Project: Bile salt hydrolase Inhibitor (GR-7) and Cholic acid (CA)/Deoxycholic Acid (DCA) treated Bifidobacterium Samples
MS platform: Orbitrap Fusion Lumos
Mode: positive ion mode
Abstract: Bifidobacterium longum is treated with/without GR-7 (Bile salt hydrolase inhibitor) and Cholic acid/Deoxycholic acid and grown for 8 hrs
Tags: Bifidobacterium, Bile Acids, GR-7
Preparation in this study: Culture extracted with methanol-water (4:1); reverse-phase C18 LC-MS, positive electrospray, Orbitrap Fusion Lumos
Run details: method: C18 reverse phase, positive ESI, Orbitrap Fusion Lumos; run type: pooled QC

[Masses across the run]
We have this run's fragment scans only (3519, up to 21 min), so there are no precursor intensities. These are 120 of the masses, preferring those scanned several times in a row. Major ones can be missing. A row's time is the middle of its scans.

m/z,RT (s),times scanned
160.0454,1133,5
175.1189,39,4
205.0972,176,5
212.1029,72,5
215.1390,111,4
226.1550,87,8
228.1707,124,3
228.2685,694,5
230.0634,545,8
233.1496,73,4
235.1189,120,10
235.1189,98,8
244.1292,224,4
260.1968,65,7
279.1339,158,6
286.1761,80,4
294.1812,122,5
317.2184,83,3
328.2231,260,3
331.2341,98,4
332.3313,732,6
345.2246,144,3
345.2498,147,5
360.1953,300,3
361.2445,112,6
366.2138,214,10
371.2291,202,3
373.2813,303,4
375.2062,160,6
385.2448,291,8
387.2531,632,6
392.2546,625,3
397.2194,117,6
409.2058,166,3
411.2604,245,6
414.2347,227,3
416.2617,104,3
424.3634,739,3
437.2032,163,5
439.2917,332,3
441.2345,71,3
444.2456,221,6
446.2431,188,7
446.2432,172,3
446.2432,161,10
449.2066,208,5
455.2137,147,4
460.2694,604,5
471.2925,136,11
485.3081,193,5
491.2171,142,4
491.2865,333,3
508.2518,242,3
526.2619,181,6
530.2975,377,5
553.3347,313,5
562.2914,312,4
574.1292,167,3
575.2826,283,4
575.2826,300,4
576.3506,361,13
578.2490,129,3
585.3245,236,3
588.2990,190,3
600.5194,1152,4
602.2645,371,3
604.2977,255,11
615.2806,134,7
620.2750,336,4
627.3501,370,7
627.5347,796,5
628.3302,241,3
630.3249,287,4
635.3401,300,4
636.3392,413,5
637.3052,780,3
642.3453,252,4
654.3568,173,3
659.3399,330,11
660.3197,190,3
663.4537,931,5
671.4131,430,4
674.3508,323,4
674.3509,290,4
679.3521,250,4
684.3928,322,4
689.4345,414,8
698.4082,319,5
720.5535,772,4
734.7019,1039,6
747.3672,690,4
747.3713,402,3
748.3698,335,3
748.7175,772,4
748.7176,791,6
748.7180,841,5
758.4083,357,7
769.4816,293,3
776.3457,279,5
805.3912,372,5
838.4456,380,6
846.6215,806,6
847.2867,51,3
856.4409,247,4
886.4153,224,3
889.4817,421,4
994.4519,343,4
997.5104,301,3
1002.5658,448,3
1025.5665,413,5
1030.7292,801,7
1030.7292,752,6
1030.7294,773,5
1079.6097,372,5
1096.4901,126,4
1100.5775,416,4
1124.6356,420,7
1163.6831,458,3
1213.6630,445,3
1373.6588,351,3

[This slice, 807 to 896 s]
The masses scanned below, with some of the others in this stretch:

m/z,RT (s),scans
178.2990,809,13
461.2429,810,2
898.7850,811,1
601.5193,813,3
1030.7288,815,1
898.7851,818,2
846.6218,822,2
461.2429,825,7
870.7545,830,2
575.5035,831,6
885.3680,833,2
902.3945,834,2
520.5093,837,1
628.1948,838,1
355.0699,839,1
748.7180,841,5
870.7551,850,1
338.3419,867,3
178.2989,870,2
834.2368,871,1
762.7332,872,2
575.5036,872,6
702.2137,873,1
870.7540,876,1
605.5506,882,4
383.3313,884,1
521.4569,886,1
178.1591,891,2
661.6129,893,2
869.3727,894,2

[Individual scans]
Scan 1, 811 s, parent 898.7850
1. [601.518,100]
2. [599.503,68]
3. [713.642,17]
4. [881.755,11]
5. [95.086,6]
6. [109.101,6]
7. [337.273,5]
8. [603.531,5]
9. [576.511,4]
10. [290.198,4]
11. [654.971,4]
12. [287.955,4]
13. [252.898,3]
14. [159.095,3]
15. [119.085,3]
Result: [M+NH4]+ of TG 54:5, C57H100O6 (rule-based lipid annotation).
Annotated peaks:
- 713.642: C47H85O4+ (C10H19NO2 lost)
- 601.518: C39H69O4+
- 599.503: C39H67O4+
- 337.273: C21H37O3+
- 109.101: C8H13+
- 95.086: C7H11+

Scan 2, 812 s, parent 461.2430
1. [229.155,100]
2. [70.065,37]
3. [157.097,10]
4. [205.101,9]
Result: The ion is C20H37N4O6S+. (p = 1.00). Class: Carboxylic acids and derivatives.
Annotated peaks:
- 229.155: C11H21N2O3+
- 157.097: C7H13N2O2+
- 70.065: C4H8N+

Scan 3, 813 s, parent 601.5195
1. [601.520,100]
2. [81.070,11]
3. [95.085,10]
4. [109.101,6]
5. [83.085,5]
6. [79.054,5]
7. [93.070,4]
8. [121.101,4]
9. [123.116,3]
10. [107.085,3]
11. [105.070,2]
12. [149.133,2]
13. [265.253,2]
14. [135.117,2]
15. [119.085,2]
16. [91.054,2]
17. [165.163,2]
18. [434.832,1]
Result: The ion is C39H69O4+. (p = 1.00).
Annotated peaks:
- 601.520: precursor
- 265.253: C18H33O+
- 165.163: C12H21+
- 149.133: C11H17+
- 135.117: C10H15+
- 123.116: C9H15+
- 121.101: C9H13+
- 119.085: C9H11+
- 109.101: C8H13+
- 107.085: C8H11+
- 105.070: C8H9+
- 95.085: C7H11+
- 93.070: C7H9+
- 91.054: C7H7+
- 83.085: C6H11+
- 81.070: C6H9+
- 79.054: C6H7+

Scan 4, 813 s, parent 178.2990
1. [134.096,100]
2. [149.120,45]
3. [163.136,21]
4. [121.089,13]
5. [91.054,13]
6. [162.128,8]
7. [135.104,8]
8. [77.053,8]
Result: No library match. No formula scored well.

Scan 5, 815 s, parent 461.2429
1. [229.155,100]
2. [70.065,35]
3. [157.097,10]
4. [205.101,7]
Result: The ion is C20H37N4O6S+. (p = 1.00).
Annotated peaks:
- 229.155: C11H21N2O3+
- 157.097: C7H13N2O2+
- 70.065: C4H8N+

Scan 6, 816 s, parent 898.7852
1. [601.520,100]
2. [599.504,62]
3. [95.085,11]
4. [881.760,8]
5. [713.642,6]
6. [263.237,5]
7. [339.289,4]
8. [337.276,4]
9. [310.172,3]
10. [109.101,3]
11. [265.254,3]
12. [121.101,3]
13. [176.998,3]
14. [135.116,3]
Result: [M+NH4]+ of TG 54:5, C57H100O6 (rule-based lipid annotation).
Annotated peaks:
- 881.760: C57H101O6+ (NH3 lost)
- 713.642: C47H85O4+ (C10H19NO2 lost)
- 601.520: C39H69O4+
- 599.504: C39H67O4+
- 263.237: C18H31O+
- 95.085: C7H11+

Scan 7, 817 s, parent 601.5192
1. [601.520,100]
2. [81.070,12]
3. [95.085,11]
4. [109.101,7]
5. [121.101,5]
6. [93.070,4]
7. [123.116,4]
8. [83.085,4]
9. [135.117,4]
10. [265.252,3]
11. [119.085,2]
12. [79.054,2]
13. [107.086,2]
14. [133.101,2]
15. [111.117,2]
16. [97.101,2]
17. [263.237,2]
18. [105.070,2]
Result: The ion is C39H69O4+. (p = 1.00). Class: Glycerolipids.
Annotated peaks:
- 601.520: precursor
- 265.252: C18H33O+
- 263.237: C18H31O+
- 135.117: C10H15+
- 133.101: C10H13+
- 123.116: C9H15+
- 121.101: C9H13+
- 119.085: C9H11+
- 111.117: C8H15+
- 109.101: C8H13+
- 107.086: C8H11+
- 105.070: C8H9+
- 97.101: C7H13+
- 95.085: C7H11+
- 93.070: C7H9+
- 83.085: C6H11+
- 81.070: C6H9+
- 79.054: C6H7+

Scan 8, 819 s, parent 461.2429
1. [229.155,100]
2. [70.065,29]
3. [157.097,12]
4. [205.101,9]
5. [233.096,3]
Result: The ion is C20H37N4O6S+. (p = 1.00). Class: Carboxylic acids and derivatives.
Annotated peaks:
- 229.155: C11H21N2O3+
- 157.097: C7H13N2O2+
- 70.065: C4H8N+

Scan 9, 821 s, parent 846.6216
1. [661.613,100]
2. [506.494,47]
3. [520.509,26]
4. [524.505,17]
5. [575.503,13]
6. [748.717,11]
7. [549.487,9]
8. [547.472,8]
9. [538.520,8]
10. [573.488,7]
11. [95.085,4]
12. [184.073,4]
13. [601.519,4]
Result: Lipid: PS 40:1 (C46H88NO10P, [M+H]+).
Annotated peaks:
- 661.613: C43H81O4+ (C3H8NO6P lost)
- 575.503: C37H67O4+
- 573.488: C37H65O4+
- 549.487: C35H65O4+
- 547.472: C35H63O4+
- 538.520: C34H68NO3+
- 524.505: C33H66NO3+
- 520.509: C34H66NO2+
- 506.494: C33H64NO2+
- 95.085: C7H11+

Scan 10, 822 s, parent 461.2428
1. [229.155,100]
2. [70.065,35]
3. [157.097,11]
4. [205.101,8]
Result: The ion is C20H37N4O6S+. (p = 1.00).
Annotated peaks:
- 229.155: C11H21N2O3+
- 157.097: C7H13N2O2+
- 70.065: C4H8N+

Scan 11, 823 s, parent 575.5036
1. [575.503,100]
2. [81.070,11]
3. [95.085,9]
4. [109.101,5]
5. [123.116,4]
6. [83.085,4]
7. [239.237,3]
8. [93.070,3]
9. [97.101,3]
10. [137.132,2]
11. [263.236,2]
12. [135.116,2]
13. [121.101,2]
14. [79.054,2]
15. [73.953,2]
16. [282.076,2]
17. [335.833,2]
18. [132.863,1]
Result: Ion formula probably C37H67O4+. The call may need more than this one scan. (p = 0.84).
Annotated peaks:
- 575.503: precursor
- 263.236: C18H31O+
- 239.237: C16H31O+
- 137.132: C10H17+
- 135.116: C10H15+
- 123.116: C9H15+
- 121.101: C9H13+
- 109.101: C8H13+
- 97.101: C7H13+
- 95.085: C7H11+
- 93.070: C7H9+
- 83.085: C6H11+
- 81.070: C6H9+
- 79.054: C6H7+

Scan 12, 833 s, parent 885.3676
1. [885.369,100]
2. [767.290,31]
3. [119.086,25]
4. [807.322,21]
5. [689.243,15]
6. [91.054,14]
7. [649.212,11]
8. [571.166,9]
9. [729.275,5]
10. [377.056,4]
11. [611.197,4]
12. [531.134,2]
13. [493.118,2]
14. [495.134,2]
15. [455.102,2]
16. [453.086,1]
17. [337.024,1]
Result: Tentatively CC(C)(c1ccccc1)c1ccc(OP2(=O)OCC3(CO2)COP(=O)(Oc2ccc(C(C)(C)c4ccccc4)cc2C(C)(C)c2ccccc2)OC3)c(C(C)(C)c2ccccc2)c1 (C53H58O8P2, [M+H]+). (p = 0.70).
Structure candidates for C53H58O8P2 [M+H]+, most likely first:
- CC(C)(c1ccccc1)c1ccc(OP2(=O)OCC3(CO2)COP(=O)(Oc2ccc(C(C)(C)c4ccccc4)cc2C(C)(C)c2ccccc2)OC3)c(C(C)(C)c2ccccc2)c1 (70%)
- other (30%)
Annotated peaks:
- 885.369: precursor
- 807.322: C47H53O8P2+ (C6H6 lost)
- 729.275: C41H47O8P2+ (C12H12 lost)
- 495.134: C23H29O8P2+
- 493.118: C23H27O8P2+
- 455.102: C20H25O8P2+
- 377.056: C14H19O8P2+
- 119.086: C9H11+
- 91.054: C7H7+

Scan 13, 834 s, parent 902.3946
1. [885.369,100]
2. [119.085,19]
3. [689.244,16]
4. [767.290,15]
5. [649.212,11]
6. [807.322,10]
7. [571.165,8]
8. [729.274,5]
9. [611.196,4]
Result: Elutes with scan 12, and together they fit one molecule, C53H58O8P2, as [M+H]+ there and [M+NH4]+ here. That would make the ion C53H62NO8P2+.
Annotated peaks:
- 885.369: C53H59O8P2+ (NH3 lost)
- 767.290: C44H49O8P2+ (C9H13N lost)
- 729.274: C41H47O8P2+ (C12H15N lost)
- 689.244: C38H43O8P2+
- 119.085: C9H11+

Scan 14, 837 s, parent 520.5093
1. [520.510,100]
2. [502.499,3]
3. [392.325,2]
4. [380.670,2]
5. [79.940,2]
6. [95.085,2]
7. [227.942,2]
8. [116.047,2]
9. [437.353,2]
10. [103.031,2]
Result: Ion formula probably C34H66NO2+.

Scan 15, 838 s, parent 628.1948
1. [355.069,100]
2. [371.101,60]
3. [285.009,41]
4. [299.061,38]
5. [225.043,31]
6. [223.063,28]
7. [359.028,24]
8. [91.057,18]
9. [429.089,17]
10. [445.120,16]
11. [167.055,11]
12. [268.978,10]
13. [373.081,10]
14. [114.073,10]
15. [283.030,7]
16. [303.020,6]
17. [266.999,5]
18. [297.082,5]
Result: Likely siloxane background ion. (p = 0.95)

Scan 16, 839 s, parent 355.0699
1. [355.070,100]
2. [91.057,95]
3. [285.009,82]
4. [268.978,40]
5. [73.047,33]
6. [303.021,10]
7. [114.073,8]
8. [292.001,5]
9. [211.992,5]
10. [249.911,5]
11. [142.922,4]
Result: Likely siloxane background ion. (p = 0.95)

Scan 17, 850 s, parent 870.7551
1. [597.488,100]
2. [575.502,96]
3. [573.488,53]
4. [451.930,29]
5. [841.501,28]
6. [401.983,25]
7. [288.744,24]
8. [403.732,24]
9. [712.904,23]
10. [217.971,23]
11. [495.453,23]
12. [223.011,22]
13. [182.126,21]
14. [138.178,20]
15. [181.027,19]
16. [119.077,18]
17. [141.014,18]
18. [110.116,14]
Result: The ion is C55H100NO6+.

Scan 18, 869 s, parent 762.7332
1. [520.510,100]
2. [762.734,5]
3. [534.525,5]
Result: Ion formula probably C49H96NO4+. (p = 0.81).
Annotated peaks:
- 762.734: precursor
- 534.525: C35H68NO2+
- 520.510: C34H66NO2+

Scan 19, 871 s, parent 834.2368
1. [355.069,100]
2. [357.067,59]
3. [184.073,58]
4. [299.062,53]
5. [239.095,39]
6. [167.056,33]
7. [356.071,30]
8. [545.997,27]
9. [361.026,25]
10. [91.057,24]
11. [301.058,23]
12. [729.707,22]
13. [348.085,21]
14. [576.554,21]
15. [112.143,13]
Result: Likely siloxane background ion. (p = 0.95)

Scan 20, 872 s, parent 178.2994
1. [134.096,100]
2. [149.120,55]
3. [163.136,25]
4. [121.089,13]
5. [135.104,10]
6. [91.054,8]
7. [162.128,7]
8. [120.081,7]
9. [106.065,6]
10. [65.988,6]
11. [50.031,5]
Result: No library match. No formula scored well.

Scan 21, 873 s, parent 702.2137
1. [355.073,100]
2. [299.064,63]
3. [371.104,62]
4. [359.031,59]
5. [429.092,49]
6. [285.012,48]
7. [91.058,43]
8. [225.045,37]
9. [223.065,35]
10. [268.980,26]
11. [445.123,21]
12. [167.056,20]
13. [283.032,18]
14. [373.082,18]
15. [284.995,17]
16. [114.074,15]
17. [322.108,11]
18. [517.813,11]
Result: Likely siloxane background ion. (p = 0.95)

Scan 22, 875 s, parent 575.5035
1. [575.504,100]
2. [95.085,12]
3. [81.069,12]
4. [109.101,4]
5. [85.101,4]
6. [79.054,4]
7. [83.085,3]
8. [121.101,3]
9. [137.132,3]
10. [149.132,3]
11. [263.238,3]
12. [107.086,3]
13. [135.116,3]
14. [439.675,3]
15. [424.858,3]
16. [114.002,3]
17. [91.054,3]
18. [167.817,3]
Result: Ion C37H67O4+, likely [M+H-H2O]+ of C37H68O5; structure open. (p = 0.85).
Annotated peaks:
- 575.504: precursor
- 149.132: C11H17+
- 137.132: C10H17+
- 135.116: C10H15+
- 121.101: C9H13+
- 109.101: C8H13+
- 107.086: C8H11+
- 95.085: C7H11+
- 91.054: C7H7+
- 85.101: C6H13+
- 83.085: C6H11+
- 81.069: C6H9+
- 79.054: C6H7+

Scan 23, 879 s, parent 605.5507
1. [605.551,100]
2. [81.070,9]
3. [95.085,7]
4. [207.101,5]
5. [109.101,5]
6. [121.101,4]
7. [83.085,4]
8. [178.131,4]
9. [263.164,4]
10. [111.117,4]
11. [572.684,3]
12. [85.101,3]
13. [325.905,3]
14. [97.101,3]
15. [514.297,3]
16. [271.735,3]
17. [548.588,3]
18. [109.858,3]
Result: Ion formula probably C39H73O4+. (p = 0.85).
Annotated peaks:
- 605.551: precursor
- 263.164: C16H23O3+
- 207.101: C12H15O3+
- 121.101: C9H13+
- 111.117: C8H15+
- 109.101: C8H13+
- 97.101: C7H13+
- 95.085: C7H11+
- 85.101: C6H13+
- 83.085: C6H11+
- 81.070: C6H9+

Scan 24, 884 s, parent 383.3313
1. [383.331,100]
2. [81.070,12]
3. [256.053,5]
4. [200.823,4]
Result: Ion formula probably C27H43O+. A better scan would help confirm this. (p = 0.80).
Structure candidates for C27H42O [M+H]+, most likely first:
- 3,5-cholestadien-7-one, CC(C)CCCC(C)C1CCC2C3C(=O)C=C4C=CCCC4(C)C3CCC12C (33%)
- CC(C)CCCC(C)C1CCC2C3C(C=O)=C4C=CCCC4(C)C3CCC12C (5%)
- CC(C)CCCC(C)C1CCC2C3CC=C4C(=O)C=CCC4(C)C3CCC12C (3%)
- other (59%)
Annotated peaks:
- 383.331: precursor
- 81.070: C6H9+

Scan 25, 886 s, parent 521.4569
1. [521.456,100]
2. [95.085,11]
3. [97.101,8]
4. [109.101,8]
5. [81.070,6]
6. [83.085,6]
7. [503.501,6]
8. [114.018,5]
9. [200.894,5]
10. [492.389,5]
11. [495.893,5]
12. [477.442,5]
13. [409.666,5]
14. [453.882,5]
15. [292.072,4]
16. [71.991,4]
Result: The ion is C33H61O4+. A better scan would help confirm this.

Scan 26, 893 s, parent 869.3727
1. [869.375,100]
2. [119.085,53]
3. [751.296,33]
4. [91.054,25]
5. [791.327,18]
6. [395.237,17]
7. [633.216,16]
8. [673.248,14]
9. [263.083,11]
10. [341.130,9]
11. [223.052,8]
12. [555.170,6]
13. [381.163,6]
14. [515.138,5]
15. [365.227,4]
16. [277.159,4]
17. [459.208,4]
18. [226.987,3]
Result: Ion C53H59O7P2+, likely [M+H]+ of C53H58O7P2; structure open. (p = 0.78).
Structure candidates for C53H58O7P2 [M+H]+, most likely first:
- CC(C)(c1ccccc1)c1ccc(OP2OCC3(CO2)COP(=O)(Oc2ccc(C(C)(C)c4ccccc4)cc2C(C)(C)c2ccccc2)OC3)c(C(C)(C)c2ccccc2)c1 (in silico) (15%)
- other (85%)
Annotated peaks:
- 869.375: precursor
- 791.327: C47H53O7P2+ (C6H6 lost)
- 633.216: C35H39O7P2+
- 515.138: C26H29O7P2+
- 459.208: C29H32O3P+
- 395.237: C29H31O+
- 381.163: C30H21+
- 365.227: C28H29+
- 341.130: C20H22O3P+
- 277.159: C20H21O+
- 263.083: C14H16O3P+
- 226.987: C5H9O6P2+
- 223.052: C11H12O3P+
- 119.085: C9H11+
- 91.054: C7H7+

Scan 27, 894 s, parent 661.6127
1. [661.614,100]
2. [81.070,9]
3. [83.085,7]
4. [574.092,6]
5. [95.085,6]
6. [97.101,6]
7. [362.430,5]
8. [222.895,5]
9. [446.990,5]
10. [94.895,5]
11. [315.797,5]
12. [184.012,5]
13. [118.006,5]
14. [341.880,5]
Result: Ion formula probably C43H81O4+.

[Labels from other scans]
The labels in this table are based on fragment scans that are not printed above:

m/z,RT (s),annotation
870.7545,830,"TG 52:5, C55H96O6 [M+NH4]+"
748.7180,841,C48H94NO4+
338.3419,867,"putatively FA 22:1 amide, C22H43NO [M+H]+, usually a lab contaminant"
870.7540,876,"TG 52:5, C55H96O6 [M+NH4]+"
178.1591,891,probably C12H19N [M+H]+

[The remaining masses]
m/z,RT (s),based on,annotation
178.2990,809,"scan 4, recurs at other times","unlabelled (perhaps background, or a peak's tail)"
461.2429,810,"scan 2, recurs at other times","C20H37N4O6S+ (perhaps background, or a peak's tail)"
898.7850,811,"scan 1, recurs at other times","TG 54:5, C57H100O6 [M+NH4]+ (perhaps background, or a peak's tail)"
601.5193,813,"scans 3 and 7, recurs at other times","C39H69O4+ (perhaps background, or a peak's tail)"
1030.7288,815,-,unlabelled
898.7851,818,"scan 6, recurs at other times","TG 54:5, C57H100O6 [M+NH4]+ (perhaps background, or a peak's tail)"
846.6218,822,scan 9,"PS 40:1, C46H88NO10P [M+H]+"
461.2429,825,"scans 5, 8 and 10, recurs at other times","C20H37N4O6S+ (perhaps background, or a peak's tail)"
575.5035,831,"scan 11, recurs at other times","tentatively C37H67O4+ (perhaps background, or a peak's tail)"
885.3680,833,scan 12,"tentatively CC(C)(c1ccccc1)c1ccc(OP2(=O)OCC3(CO2)COP(=O)(Oc2ccc(C(C)(C)c4ccccc4)cc2C(C)(C)c2ccccc2)OC3)c(C(C)(C)c2ccccc2)c1, C53H58O8P2 [M+H]+, usually a lab contaminant"
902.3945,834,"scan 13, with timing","probably [M+NH4]+ of the molecule that gives 885.3680 (C53H58O8P2), usually a lab contaminant"
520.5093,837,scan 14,tentatively C34H66NO2+
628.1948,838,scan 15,probably a siloxane background ion
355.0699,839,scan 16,probably a siloxane background ion
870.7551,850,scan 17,probably C55H100NO6+
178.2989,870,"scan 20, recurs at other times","unlabelled (perhaps background, or a peak's tail)"
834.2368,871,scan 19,probably a siloxane background ion
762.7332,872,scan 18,tentatively C49H96NO4+
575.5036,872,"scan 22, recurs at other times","probably C37H68O5 [M+H-H2O]+ (perhaps background, or a peak's tail)"
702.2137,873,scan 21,probably a siloxane background ion
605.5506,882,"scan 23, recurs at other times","tentatively C39H73O4+ (perhaps background, or a peak's tail)"
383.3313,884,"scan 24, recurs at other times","tentatively C27H43O+ (perhaps background, or a peak's tail)"
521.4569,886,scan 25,probably C33H61O4+
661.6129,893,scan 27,tentatively C43H81O4+
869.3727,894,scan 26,probably C53H58O7P2 [M+H]+

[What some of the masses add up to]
- At 833 s, 2 masses probably come from one molecule, tentatively CC(C)(c1ccccc1)c1ccc(OP2(=O)OCC3(CO2)COP(=O)(Oc2ccc(C(C)(C)c4ccccc4)cc2C(C)(C)c2ccccc2)OC3)c(C(C)(C)c2ccccc2)c1 (C53H58O8P2), usually a lab contaminant: 885.3680 [M+H]+ and 902.3945 [M+NH4]+.